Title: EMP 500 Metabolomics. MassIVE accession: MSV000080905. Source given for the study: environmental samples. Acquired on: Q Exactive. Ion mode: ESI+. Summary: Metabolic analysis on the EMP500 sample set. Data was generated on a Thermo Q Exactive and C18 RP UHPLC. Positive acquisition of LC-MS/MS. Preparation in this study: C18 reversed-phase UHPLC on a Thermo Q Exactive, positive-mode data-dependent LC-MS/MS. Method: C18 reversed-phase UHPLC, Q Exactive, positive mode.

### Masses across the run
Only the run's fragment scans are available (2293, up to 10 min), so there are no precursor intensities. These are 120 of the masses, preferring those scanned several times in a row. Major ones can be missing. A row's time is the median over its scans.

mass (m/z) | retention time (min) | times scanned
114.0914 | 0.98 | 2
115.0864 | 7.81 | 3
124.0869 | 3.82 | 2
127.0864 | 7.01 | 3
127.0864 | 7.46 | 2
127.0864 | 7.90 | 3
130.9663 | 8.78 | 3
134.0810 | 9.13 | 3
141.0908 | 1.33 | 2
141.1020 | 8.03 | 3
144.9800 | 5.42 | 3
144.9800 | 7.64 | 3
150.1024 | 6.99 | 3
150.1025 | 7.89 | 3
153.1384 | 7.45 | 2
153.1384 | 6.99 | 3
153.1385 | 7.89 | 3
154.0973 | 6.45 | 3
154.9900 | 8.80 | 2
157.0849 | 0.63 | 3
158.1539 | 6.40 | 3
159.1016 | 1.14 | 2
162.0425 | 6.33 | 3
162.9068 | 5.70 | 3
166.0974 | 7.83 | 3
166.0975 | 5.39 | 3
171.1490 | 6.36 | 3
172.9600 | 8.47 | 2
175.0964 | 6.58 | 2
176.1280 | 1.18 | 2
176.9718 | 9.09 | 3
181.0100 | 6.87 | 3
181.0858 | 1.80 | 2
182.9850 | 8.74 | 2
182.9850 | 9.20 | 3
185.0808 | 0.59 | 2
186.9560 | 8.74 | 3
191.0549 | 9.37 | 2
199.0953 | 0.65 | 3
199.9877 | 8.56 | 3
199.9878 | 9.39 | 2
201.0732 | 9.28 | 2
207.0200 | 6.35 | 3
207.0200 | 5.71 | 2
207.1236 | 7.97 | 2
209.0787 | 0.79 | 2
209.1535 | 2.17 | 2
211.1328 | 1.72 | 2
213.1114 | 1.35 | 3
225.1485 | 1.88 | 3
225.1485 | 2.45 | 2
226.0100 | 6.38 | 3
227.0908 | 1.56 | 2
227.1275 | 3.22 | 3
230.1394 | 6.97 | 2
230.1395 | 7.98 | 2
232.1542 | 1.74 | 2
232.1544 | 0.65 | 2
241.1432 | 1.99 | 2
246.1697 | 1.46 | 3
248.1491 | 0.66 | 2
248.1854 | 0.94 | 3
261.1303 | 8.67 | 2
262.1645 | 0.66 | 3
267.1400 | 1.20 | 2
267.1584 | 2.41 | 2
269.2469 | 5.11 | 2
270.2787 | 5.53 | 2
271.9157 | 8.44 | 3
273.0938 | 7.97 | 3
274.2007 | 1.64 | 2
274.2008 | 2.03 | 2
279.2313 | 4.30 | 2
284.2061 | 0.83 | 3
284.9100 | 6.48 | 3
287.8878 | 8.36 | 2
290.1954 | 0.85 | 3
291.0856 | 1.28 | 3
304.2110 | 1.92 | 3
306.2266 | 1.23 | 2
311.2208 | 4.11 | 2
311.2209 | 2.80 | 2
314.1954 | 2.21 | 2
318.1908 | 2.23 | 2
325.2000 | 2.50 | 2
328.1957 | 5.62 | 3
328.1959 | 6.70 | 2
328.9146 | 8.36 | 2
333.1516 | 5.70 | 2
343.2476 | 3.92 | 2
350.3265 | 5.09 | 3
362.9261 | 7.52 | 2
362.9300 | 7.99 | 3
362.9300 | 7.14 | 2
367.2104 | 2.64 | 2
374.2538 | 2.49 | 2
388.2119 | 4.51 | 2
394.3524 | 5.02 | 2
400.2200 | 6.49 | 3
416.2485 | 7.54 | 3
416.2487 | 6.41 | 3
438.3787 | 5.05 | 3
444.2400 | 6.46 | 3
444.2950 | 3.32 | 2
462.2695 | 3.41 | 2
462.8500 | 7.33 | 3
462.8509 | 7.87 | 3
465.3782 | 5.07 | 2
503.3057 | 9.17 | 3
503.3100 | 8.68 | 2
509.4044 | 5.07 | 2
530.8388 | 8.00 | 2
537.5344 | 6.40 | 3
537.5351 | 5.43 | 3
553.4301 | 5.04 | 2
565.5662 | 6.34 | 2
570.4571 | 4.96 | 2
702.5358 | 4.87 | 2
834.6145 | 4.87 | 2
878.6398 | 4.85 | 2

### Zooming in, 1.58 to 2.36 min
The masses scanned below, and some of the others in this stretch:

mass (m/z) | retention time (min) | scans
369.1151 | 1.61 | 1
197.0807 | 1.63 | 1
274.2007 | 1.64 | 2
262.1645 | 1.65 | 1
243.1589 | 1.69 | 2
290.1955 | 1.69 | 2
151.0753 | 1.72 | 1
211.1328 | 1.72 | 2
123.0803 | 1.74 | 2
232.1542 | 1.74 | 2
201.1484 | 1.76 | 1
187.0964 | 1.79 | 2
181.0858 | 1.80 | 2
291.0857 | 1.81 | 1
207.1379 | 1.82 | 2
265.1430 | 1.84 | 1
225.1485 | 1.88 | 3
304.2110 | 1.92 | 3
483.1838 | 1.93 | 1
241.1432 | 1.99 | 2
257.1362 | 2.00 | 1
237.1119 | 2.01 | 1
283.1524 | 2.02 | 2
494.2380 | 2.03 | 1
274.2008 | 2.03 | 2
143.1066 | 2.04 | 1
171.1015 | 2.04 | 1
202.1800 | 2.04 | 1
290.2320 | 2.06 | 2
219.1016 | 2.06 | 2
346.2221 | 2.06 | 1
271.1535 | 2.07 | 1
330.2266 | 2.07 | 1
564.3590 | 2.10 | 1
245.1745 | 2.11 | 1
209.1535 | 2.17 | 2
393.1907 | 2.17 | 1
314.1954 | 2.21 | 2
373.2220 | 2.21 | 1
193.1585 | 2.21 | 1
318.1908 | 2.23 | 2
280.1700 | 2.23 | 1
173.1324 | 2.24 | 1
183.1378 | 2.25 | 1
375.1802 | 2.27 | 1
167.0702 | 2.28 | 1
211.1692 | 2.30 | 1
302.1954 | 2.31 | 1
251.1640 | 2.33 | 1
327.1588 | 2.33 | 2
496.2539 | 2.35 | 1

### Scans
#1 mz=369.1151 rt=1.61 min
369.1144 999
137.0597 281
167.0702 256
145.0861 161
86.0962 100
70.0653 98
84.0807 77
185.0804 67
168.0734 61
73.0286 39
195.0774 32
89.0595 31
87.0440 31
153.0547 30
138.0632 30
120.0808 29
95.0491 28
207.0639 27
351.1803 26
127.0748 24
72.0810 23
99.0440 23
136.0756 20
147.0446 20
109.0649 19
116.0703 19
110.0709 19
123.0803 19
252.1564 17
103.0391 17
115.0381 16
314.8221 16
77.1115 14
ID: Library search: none. Candidate ion formulas, none certain: C13H17N6O7+ 0.42. Low-mass fragments fit 153.0547 C8H9O3+, 145.0861 C7H13O3+, 136.0756 C8H10NO+, 123.0803 C8H11O+, 120.0808 C8H10N+, 116.0703 C5H10NO2+, 110.0709 C5H8N3+, 109.0649 C7H9O+, 103.0391 C4H7O3+, 99.0440 C5H7O2+, 95.0491 C6H7O+, 89.0595 C4H9O2+, 87.0440 C4H7O2+, 86.0962 C5H12N+, 84.0807 C5H10N+, 73.0286 C3H5O2+, 72.0810 C4H10N+, 70.0653 C4H8N+.

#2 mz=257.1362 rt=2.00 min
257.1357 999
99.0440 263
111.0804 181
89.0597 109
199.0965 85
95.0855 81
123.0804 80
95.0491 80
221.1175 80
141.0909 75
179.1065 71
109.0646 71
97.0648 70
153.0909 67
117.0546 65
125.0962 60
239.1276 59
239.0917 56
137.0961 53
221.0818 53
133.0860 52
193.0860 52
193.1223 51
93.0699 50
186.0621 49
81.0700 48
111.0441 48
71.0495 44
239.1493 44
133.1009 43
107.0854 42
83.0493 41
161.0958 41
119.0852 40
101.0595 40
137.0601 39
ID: C11H22NaO5+; most likely C11H22O5 as [M+Na]+. No structure assigned. This ion alone may not settle the call.
Fragment ions:
m/z 257.1357 C11H22NaO5+ precursor
m/z 179.1065 C11H15O2+
m/z 161.0958 C11H13O+
m/z 153.0909 C9H13O2+
m/z 141.0909 C8H13O2+
m/z 137.0961 C9H13O+
m/z 137.0601 C8H9O2+
m/z 133.1009 C10H13+
m/z 133.0860 C6H13O3+ loss of C5H9NaO2
m/z 125.0962 C8H13O+
m/z 123.0804 C8H11O+
m/z 119.0852 C9H11+
m/z 117.0546 C5H9O3+ loss of C6H13NaO2
m/z 111.0804 C7H11O+
m/z 111.0441 C6H7O2+
m/z 109.0646 C7H9O+
m/z 107.0854 C8H11+
m/z 101.0595 C5H9O2+ loss of C6H13NaO3
m/z 99.0440 C5H7O2+
m/z 97.0648 C6H9O+
m/z 95.0855 C7H11+
m/z 95.0491 C6H7O+
m/z 93.0699 C7H9+
m/z 89.0597 C4H9O2+ loss of C7H13NaO3
m/z 83.0493 C5H7O+
m/z 81.0700 C6H9+
m/z 71.0495 C4H7O+ loss of C7H15NaO4

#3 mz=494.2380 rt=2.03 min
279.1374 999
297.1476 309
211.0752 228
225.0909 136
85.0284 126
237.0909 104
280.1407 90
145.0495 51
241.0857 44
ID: C25H36NO9+; most likely C25H32O9 as [M+NH4]+. No structure assigned. Some main peaks are unassigned, so the spectrum may be mixed.

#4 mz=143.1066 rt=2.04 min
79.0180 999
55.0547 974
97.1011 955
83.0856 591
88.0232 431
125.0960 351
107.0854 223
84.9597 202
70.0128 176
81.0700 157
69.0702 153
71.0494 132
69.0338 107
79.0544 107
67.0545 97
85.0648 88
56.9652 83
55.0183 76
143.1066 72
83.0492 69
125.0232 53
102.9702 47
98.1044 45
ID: C8H15O2+; most likely C8H14O2 as [M+H]+. No structure assigned.
Fragment ions:
m/z 143.1066 C8H15O2+ precursor
m/z 125.0960 C8H13O+ loss of H2O
m/z 107.0854 C8H11+ loss of 2 H2O
m/z 97.1011 C7H13+ loss of CH2O2
m/z 85.0648 C5H9O+ loss of C3H6O
m/z 83.0856 C6H11+ loss of C2H4O2
m/z 83.0492 C5H7O+ loss of C3H8O
m/z 81.0700 C6H9+ loss of C2H6O2
m/z 79.0544 C6H7+
m/z 71.0494 C4H7O+ loss of C4H8O
m/z 69.0702 C5H9+ loss of C3H6O2
m/z 69.0338 C4H5O+ loss of C4H10O
m/z 67.0545 C5H7+ loss of C3H8O2
m/z 55.0547 C4H7+ loss of C4H8O2
m/z 55.0183 C3H3O+ loss of C5H12O

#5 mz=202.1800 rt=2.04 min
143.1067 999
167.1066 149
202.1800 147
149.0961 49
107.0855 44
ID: Likely Hexanoylcholine, CCCCCC(=O)OCC[N+](C)(C)C (C11H24NO2, [M]+).
Fragment ions:
m/z 202.1800 C11H24NO2+ precursor
m/z 143.1067 C8H15O2+ (*CCOC(=O)CCCCC)
m/z 107.0855 C8H11+
Ranked candidates for C11H24NO2 [M]+:
Hexanoylcholine, CCCCCC(=O)OCC[N+](C)(C)C 72%
other 28%

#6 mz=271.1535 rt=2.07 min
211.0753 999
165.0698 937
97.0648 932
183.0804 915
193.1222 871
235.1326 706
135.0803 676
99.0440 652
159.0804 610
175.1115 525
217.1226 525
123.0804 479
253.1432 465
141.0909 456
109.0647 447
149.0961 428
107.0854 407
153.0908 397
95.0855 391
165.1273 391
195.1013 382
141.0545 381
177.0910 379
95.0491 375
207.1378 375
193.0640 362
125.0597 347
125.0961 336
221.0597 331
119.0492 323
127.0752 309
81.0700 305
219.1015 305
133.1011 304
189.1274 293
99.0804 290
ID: Tentative composition C14H23O5+. This scan alone may not settle the call.
Fragment ions:
m/z 253.1432 C14H21O4+ loss of H2O
m/z 235.1326 C14H19O3+ loss of 2 H2O
m/z 219.1015 C13H15O3+
m/z 217.1226 C14H17O2+ loss of 3 H2O
m/z 207.1378 C13H19O2+ loss of CH2O2 + H2O
m/z 195.1013 C11H15O3+ loss of C3H8O2
m/z 193.1222 C12H17O2+ loss of C2H6O3
m/z 189.1274 C13H17O+
m/z 183.0804 C13H11O+
m/z 177.0910 C11H13O2+
m/z 175.1115 C12H15O+
m/z 165.1273 C11H17O+ loss of C3H6O4
m/z 159.0804 C11H11O+
m/z 153.0908 C9H13O2+ loss of C5H10O3
m/z 149.0961 C10H13O+ loss of C4H10O4
m/z 141.0909 C8H13O2+ loss of C6H10O3
m/z 141.0545 C7H9O3+ loss of C7H14O2
m/z 135.0803 C9H11O+ loss of C5H12O4
m/z 133.1011 C10H13+ loss of C4H10O5
m/z 127.0752 C7H11O2+ loss of C7H12O3
m/z 125.0961 C8H13O+ loss of C6H10O4
m/z 125.0597 C7H9O2+ loss of C7H14O3
m/z 123.0804 C8H11O+ loss of C6H12O4
m/z 119.0492 C8H7O+
m/z 109.0647 C7H9O+ loss of C7H14O4
m/z 107.0854 C8H11+ loss of C6H12O5
m/z 99.0804 C6H11O+ loss of C8H12O4
m/z 99.0440 C5H7O2+ loss of C9H16O3
m/z 97.0648 C6H9O+ loss of C8H14O4
m/z 95.0855 C7H11+ loss of C7H12O5
m/z 95.0491 C6H7O+ loss of C8H16O4
m/z 81.0700 C6H9+ loss of C8H14O5

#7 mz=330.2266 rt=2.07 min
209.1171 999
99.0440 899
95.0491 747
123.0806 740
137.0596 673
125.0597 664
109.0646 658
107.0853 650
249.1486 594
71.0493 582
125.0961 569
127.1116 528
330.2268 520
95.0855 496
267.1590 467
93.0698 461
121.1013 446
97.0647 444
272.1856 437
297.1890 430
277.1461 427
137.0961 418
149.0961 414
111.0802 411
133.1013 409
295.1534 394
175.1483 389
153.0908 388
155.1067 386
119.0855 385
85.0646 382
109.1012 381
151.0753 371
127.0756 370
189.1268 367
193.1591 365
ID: Tentative composition C17H32NO5+.
Fragment ions:
m/z 330.2268 C17H32NO5+ precursor
m/z 272.1856 C14H26NO4+ loss of C3H6O
m/z 267.1590 C15H23O4+
m/z 249.1486 C15H21O3+
m/z 193.1591 C13H21O+ loss of C4H11NO4
m/z 175.1483 C13H19+
m/z 155.1067 C9H15O2+ loss of C8H17NO3
m/z 153.0908 C9H13O2+ loss of C8H19NO3
m/z 151.0753 C9H11O2+
m/z 149.0961 C10H13O+
m/z 137.0961 C9H13O+ loss of C8H19NO4
m/z 137.0596 C8H9O2+
m/z 133.1013 C10H13+
m/z 127.1116 C8H15O+
m/z 127.0756 C7H11O2+
m/z 125.0961 C8H13O+
m/z 125.0597 C7H9O2+
m/z 123.0806 C8H11O+
m/z 121.1013 C9H13+
m/z 119.0855 C9H11+
m/z 111.0802 C7H11O+
m/z 109.1012 C8H13+
m/z 109.0646 C7H9O+
m/z 107.0853 C8H11+
m/z 99.0440 C5H7O2+
m/z 97.0647 C6H9O+
m/z 95.0855 C7H11+
m/z 95.0491 C6H7O+
m/z 93.0698 C7H9+
m/z 85.0646 C5H9O+
m/z 71.0493 C4H7O+

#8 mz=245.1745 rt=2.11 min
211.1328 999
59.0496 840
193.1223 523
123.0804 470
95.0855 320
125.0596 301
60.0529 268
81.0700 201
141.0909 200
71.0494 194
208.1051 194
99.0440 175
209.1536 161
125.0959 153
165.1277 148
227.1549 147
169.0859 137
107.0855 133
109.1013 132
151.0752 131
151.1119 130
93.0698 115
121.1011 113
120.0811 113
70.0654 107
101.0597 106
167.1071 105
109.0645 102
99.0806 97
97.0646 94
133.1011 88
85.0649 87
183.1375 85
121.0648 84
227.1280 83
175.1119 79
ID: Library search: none. No confident formula. Neutral losses: 2 H2O to 209.1536. Low-mass fragments fit 141.0909 C8H13O2+, 120.0811 C8H10N+, 109.1013 C8H13+, 101.0597 C5H9O2+, 99.0806 C6H11O+, 99.0440 C5H7O2+, 97.0646 C6H9O+, 95.0855 C7H11+, 85.0649 C5H9O+, 81.0700 C6H9+, 71.0494 C4H7O+, 70.0654 C4H8N+, 59.0496 C3H7O+.

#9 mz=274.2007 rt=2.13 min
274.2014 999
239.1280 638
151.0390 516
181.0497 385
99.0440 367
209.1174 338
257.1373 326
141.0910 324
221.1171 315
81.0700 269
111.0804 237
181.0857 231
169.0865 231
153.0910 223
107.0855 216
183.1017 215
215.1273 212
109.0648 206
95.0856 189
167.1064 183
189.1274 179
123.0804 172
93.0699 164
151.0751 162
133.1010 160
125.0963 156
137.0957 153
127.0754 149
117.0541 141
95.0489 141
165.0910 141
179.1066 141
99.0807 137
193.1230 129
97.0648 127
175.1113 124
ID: C14H28NO4+; most likely C14H28NO4 as [M]+. No structure assigned. This scan alone may not settle the call.
Fragment ions:
m/z 274.2014 C14H28NO4+ precursor
m/z 215.1273 C11H19O4+ loss of C3H9N
m/z 193.1230 C12H17O2+
m/z 189.1274 C13H17O+
m/z 179.1066 C11H15O2+
m/z 175.1113 C12H15O+
m/z 141.0910 C8H13O2+ loss of C6H15NO2
m/z 137.0957 C9H13O+
m/z 133.1010 C10H13+
m/z 127.0754 C7H11O2+ loss of C7H17NO2
m/z 125.0963 C8H13O+ loss of C6H15NO3
m/z 123.0804 C8H11O+
m/z 117.0541 C5H9O3+ loss of C9H19NO
m/z 111.0804 C7H11O+ loss of C7H17NO3
m/z 109.0648 C7H9O+
m/z 107.0855 C8H11+
m/z 99.0807 C6H11O+ loss of C8H17NO3
m/z 99.0440 C5H7O2+ loss of C9H21NO2
m/z 97.0648 C6H9O+ loss of C8H19NO3
m/z 95.0856 C7H11+ loss of C7H17NO4
m/z 95.0489 C6H7O+
m/z 93.0699 C7H9+
m/z 81.0700 C6H9+ loss of C8H19NO4
Ranked candidates for C14H28NO4 [M]+:
2-(8-carboxyoctanoyloxy)ethyl-trimethylazanium, C[N+](C)(C)CCOC(=O)CCCCCCCC(=O)O (in silico) 10%
other 90%

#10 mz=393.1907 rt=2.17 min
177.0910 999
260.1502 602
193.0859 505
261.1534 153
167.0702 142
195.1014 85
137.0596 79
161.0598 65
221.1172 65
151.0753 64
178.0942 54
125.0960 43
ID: C21H29O7+; most likely C21H28O7 as [M+H]+. No structure assigned.
Fragment ions:
m/z 221.1172 C13H17O3+ loss of C8H12O4
m/z 195.1014 C11H15O3+ loss of C10H14O4
m/z 193.0859 C11H13O3+
m/z 177.0910 C11H13O2+
m/z 167.0702 C9H11O3+
m/z 161.0598 C10H9O2+
m/z 151.0753 C9H11O2+
m/z 137.0596 C8H9O2+
m/z 125.0960 C8H13O+

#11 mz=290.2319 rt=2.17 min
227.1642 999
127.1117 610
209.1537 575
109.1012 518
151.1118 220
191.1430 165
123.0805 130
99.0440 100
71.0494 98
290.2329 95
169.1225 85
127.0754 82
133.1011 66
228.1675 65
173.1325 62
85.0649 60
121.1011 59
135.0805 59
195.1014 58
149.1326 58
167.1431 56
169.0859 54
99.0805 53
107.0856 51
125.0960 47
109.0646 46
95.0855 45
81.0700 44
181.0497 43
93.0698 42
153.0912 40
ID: C15H32NO4+; most likely C15H28O4 as [M+NH4]+. No structure assigned.
Fragment ions:
m/z 290.2329 C15H32NO4+ precursor
m/z 227.1642 C13H23O3+
m/z 209.1537 C13H21O2+
m/z 191.1430 C13H19O+
m/z 173.1325 C13H17+
m/z 153.0912 C9H13O2+
m/z 151.1118 C10H15O+
m/z 149.1326 C11H17+
m/z 135.0805 C9H11O+
m/z 133.1011 C10H13+
m/z 127.1117 C8H15O+ loss of C7H17NO3
m/z 127.0754 C7H11O2+
m/z 125.0960 C8H13O+
m/z 123.0805 C8H11O+
m/z 121.1011 C9H13+
m/z 109.1012 C8H13+
m/z 109.0646 C7H9O+
m/z 107.0856 C8H11+
m/z 99.0805 C6H11O+ loss of C9H21NO3
m/z 99.0440 C5H7O2+
m/z 95.0855 C7H11+
m/z 93.0698 C7H9+
m/z 85.0649 C5H9O+
m/z 81.0700 C6H9+
m/z 71.0494 C4H7O+

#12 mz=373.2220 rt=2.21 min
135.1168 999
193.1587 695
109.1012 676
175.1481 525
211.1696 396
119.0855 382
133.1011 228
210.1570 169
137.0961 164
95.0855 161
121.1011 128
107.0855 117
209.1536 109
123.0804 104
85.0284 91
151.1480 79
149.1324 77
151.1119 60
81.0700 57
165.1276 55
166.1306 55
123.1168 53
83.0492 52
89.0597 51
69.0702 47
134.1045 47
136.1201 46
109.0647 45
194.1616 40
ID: C19H33O7+; most likely C19H32O7 as [M+H]+. No structure assigned. Class: Fatty Acyls.
Fragment ions:
m/z 211.1696 C13H23O2+ loss of C6H10O5
m/z 209.1536 C13H21O2+ loss of C6H12O5
m/z 193.1587 C13H21O+ loss of C6H12O6
m/z 175.1481 C13H19+ loss of C6H14O7
m/z 165.1276 C11H17O+
m/z 151.1480 C11H19+
m/z 151.1119 C10H15O+
m/z 149.1324 C11H17+
m/z 137.0961 C9H13O+
m/z 135.1168 C10H15+
m/z 133.1011 C10H13+
m/z 123.1168 C9H15+
m/z 123.0804 C8H11O+
m/z 121.1011 C9H13+
m/z 119.0855 C9H11+
m/z 109.1012 C8H13+
m/z 109.0647 C7H9O+
m/z 107.0855 C8H11+
m/z 95.0855 C7H11+
m/z 89.0597 C4H9O2+
m/z 85.0284 C4H5O2+
m/z 83.0492 C5H7O+
m/z 81.0700 C6H9+
m/z 69.0702 C5H9+
Ranked candidates for C19H32O7 [M+H]+:
CC1=CC(=O)CC(C)(C)C1CCC(C)OC1OC(CO)C(O)C(O)C1O 12%
other 88%

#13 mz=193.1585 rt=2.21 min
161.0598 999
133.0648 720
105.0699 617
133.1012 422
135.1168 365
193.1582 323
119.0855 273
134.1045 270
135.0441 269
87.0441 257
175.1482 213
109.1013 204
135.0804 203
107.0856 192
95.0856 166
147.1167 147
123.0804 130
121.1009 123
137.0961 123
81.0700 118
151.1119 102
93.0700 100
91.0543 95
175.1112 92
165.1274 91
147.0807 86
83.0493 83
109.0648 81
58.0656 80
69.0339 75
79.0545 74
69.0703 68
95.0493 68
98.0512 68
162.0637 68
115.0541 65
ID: Ion formula C13H21O+; adduct and structure open.
Fragment ions:
m/z 193.1582 C13H21O+ precursor
m/z 175.1482 C13H19+ loss of H2O
m/z 165.1274 C11H17O+ loss of C2H4
m/z 151.1119 C10H15O+ loss of C3H6
m/z 147.1167 C11H15+ loss of C2H6O
m/z 137.0961 C9H13O+ loss of C4H8
m/z 135.1168 C10H15+ loss of C3H6O
m/z 135.0804 C9H11O+ loss of C4H10
m/z 133.1012 C10H13+ loss of C3H8O
m/z 123.0804 C8H11O+ loss of C5H10
m/z 121.1009 C9H13+ loss of C4H8O
m/z 119.0855 C9H11+ loss of C4H10O
m/z 109.1013 C8H13+ loss of C5H8O
m/z 109.0648 C7H9O+ loss of C6H12
m/z 107.0856 C8H11+ loss of C5H10O
m/z 105.0699 C8H9+ loss of C5H12O
m/z 95.0856 C7H11+ loss of C6H10O
m/z 95.0493 C6H7O+ loss of C7H14
m/z 93.0700 C7H9+ loss of C6H12O
m/z 91.0543 C7H7+ loss of C6H14O
m/z 83.0493 C5H7O+ loss of C8H14
m/z 81.0700 C6H9+ loss of C7H12O
m/z 79.0545 C6H7+ loss of C7H14O
m/z 69.0703 C5H9+ loss of C8H12O
m/z 69.0339 C4H5O+ loss of C9H16

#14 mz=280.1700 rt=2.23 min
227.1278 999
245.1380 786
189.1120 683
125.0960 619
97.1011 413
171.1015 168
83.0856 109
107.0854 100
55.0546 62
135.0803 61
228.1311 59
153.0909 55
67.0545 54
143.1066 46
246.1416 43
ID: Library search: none. No confident formula. Low-mass fragments fit 135.0803 C9H11O+, 107.0854 C8H11+, 97.1011 C7H13+, 83.0856 C6H11+, 67.0545 C5H7+, 55.0546 C4H7+.

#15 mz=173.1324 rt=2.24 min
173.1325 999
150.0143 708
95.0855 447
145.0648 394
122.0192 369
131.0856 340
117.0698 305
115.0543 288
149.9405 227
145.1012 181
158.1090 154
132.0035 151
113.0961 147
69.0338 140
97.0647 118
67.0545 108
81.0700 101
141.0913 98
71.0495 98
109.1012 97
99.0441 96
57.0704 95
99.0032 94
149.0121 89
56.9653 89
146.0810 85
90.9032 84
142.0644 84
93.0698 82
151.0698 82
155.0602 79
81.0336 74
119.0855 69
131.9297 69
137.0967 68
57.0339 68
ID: Tentative composition C13H17+.

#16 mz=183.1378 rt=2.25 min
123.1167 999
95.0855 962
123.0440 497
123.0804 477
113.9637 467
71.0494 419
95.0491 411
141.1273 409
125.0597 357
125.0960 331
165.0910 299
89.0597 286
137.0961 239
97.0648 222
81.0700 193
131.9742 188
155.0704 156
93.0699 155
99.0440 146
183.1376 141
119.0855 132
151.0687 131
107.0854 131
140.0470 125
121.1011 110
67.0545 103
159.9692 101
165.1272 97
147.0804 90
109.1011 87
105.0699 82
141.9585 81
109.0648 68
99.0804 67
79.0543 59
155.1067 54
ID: C11H19O2+; most likely C11H18O2 as [M+H]+. No structure assigned.
Fragment ions:
m/z 183.1376 C11H19O2+ precursor
m/z 165.1272 C11H17O+ loss of H2O
m/z 155.1067 C9H15O2+ loss of C2H4
m/z 141.1273 C9H17O+ loss of C2H2O
m/z 137.0961 C9H13O+ loss of C2H6O
m/z 125.0960 C8H13O+ loss of C3H6O
m/z 125.0597 C7H9O2+ loss of C4H10
m/z 123.1167 C9H15+ loss of C2H4O2
m/z 123.0804 C8H11O+ loss of C3H8O
m/z 121.1011 C9H13+ loss of C2H6O2
m/z 119.0855 C9H11+
m/z 109.1011 C8H13+ loss of C3H6O2
m/z 109.0648 C7H9O+ loss of C4H10O
m/z 107.0854 C8H11+ loss of C3H8O2
m/z 105.0699 C8H9+
m/z 99.0804 C6H11O+ loss of C5H8O
m/z 99.0440 C5H7O2+ loss of C6H12
m/z 97.0648 C6H9O+ loss of C5H10O
m/z 95.0855 C7H11+ loss of C4H8O2
m/z 95.0491 C6H7O+ loss of C5H12O
m/z 93.0699 C7H9+ loss of C4H10O2
m/z 81.0700 C6H9+ loss of C5H10O2
m/z 79.0543 C6H7+ loss of C5H12O2
m/z 71.0494 C4H7O+ loss of C7H12O
m/z 67.0545 C5H7+ loss of C6H12O2
Ranked candidates for C11H18O2 [M+H]+:
6-(3-hexenyl)tetrahydro-2H-pyran-2-one, CCC=CCCC1CCCC(=O)O1 11%
other 89%

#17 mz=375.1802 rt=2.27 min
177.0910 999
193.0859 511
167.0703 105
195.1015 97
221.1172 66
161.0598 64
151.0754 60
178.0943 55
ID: C21H27O6+; most likely C21H26O6 as [M+H]+. No structure assigned.
Fragment ions:
m/z 221.1172 C13H17O3+ loss of C8H10O3
m/z 195.1015 C11H15O3+ loss of C10H12O3
m/z 193.0859 C11H13O3+ loss of C10H14O3
m/z 177.0910 C11H13O2+ loss of C10H14O4
m/z 167.0703 C9H11O3+
m/z 161.0598 C10H9O2+
m/z 151.0754 C9H11O2+
Ranked candidates for C21H26O6 [M+H]+:
Hexahydrocurcumin, COc1cc(CCC(=O)CC(O)CCc2ccc(O)c(OC)c2)ccc1O 5%
CC=Cc1cc(OC)c(O)c(C(CO)Cc2cc(OC)c(O)c(OC)c2)c1 4%
COc1cc(C2Oc3c(OC)cc(CCCO)cc3C2C)cc(OC)c1O (in silico) 4%
other 87%

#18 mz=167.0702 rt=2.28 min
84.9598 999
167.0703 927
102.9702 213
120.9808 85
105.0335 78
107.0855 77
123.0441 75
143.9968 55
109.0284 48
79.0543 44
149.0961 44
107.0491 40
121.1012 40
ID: C9H11O3+; most likely C9H10O3 as [M+H]+. No structure assigned. Some main peaks are unassigned, so the spectrum may be mixed.

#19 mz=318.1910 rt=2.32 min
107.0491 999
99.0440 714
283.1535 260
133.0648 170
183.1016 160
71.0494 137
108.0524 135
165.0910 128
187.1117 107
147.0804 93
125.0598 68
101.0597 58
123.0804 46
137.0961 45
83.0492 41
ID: C15H28NO6+; most likely C15H24O6 as [M+NH4]+. No structure assigned.
Fragment ions:
m/z 283.1535 C15H23O5+ loss of H2O + NH3
m/z 187.1117 C13H15O+
m/z 183.1016 C10H15O3+ loss of C5H13NO3
m/z 165.0910 C10H13O2+
m/z 147.0804 C10H11O+
m/z 137.0961 C9H13O+ loss of C6H15NO5
m/z 133.0648 C9H9O+
m/z 125.0598 C7H9O2+ loss of C8H19NO4
m/z 123.0804 C8H11O+ loss of C7H17NO5
m/z 107.0491 C7H7O+
m/z 101.0597 C5H9O2+
m/z 99.0440 C5H7O2+
m/z 83.0492 C5H7O+
m/z 71.0494 C4H7O+

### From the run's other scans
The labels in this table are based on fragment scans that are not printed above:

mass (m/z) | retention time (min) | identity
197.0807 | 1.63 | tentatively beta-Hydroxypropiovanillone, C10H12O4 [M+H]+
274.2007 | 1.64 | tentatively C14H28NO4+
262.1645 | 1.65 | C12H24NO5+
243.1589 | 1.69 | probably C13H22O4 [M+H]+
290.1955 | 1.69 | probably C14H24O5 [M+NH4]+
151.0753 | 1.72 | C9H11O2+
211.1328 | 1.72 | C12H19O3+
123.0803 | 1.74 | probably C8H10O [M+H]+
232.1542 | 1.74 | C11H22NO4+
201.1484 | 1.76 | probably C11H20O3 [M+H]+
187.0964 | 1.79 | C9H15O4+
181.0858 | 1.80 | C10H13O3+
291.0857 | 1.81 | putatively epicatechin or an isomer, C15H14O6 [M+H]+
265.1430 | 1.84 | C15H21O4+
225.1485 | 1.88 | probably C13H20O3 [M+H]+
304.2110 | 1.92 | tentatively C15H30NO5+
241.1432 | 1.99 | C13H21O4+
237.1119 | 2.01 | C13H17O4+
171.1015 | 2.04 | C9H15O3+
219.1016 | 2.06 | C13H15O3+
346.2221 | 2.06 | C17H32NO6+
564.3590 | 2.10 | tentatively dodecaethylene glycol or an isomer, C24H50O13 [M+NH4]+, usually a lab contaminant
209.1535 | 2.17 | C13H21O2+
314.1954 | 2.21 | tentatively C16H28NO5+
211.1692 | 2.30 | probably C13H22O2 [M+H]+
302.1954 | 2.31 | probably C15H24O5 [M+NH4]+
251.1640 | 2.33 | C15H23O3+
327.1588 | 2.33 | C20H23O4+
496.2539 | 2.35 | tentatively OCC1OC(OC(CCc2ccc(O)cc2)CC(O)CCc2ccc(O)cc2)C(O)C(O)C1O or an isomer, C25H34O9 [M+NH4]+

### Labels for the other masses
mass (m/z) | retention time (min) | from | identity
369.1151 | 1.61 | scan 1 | no label
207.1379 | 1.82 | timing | probably [M+H-H2O]+ of the molecule that gives 225.1485 (C13H20O3)
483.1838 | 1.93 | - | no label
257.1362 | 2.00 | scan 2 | probably C11H22O5 [M+Na]+
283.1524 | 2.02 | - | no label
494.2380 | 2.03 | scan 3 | probably C25H32O9 [M+NH4]+ (the spectrum may be mixed)
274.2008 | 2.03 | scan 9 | probably C14H28NO4 [M]+
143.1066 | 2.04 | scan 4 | probably C8H14O2 [M+H]+
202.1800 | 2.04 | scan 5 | likely Hexanoylcholine, C11H24NO2 [M]+
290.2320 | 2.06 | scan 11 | probably C15H28O4 [M+NH4]+
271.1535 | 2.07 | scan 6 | tentatively C14H23O5+
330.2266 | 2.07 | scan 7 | tentatively C17H32NO5+
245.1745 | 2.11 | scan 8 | no label
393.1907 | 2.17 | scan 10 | probably C21H28O7 [M+H]+
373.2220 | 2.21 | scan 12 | probably C19H32O7 [M+H]+
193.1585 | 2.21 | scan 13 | C13H21O+
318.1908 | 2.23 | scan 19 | probably C15H24O6 [M+NH4]+
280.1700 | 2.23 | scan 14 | no label
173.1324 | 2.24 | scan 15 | tentatively C13H17+
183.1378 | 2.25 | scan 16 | probably C11H18O2 [M+H]+
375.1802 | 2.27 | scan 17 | probably C21H26O6 [M+H]+
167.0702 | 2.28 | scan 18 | probably C9H10O3 [M+H]+ (the spectrum may be mixed)

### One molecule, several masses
- At 1.88 min, 2 masses probably come from one molecule, C13H20O3: 225.1485 [M+H]+ and 207.1379 [M+H-H2O]+.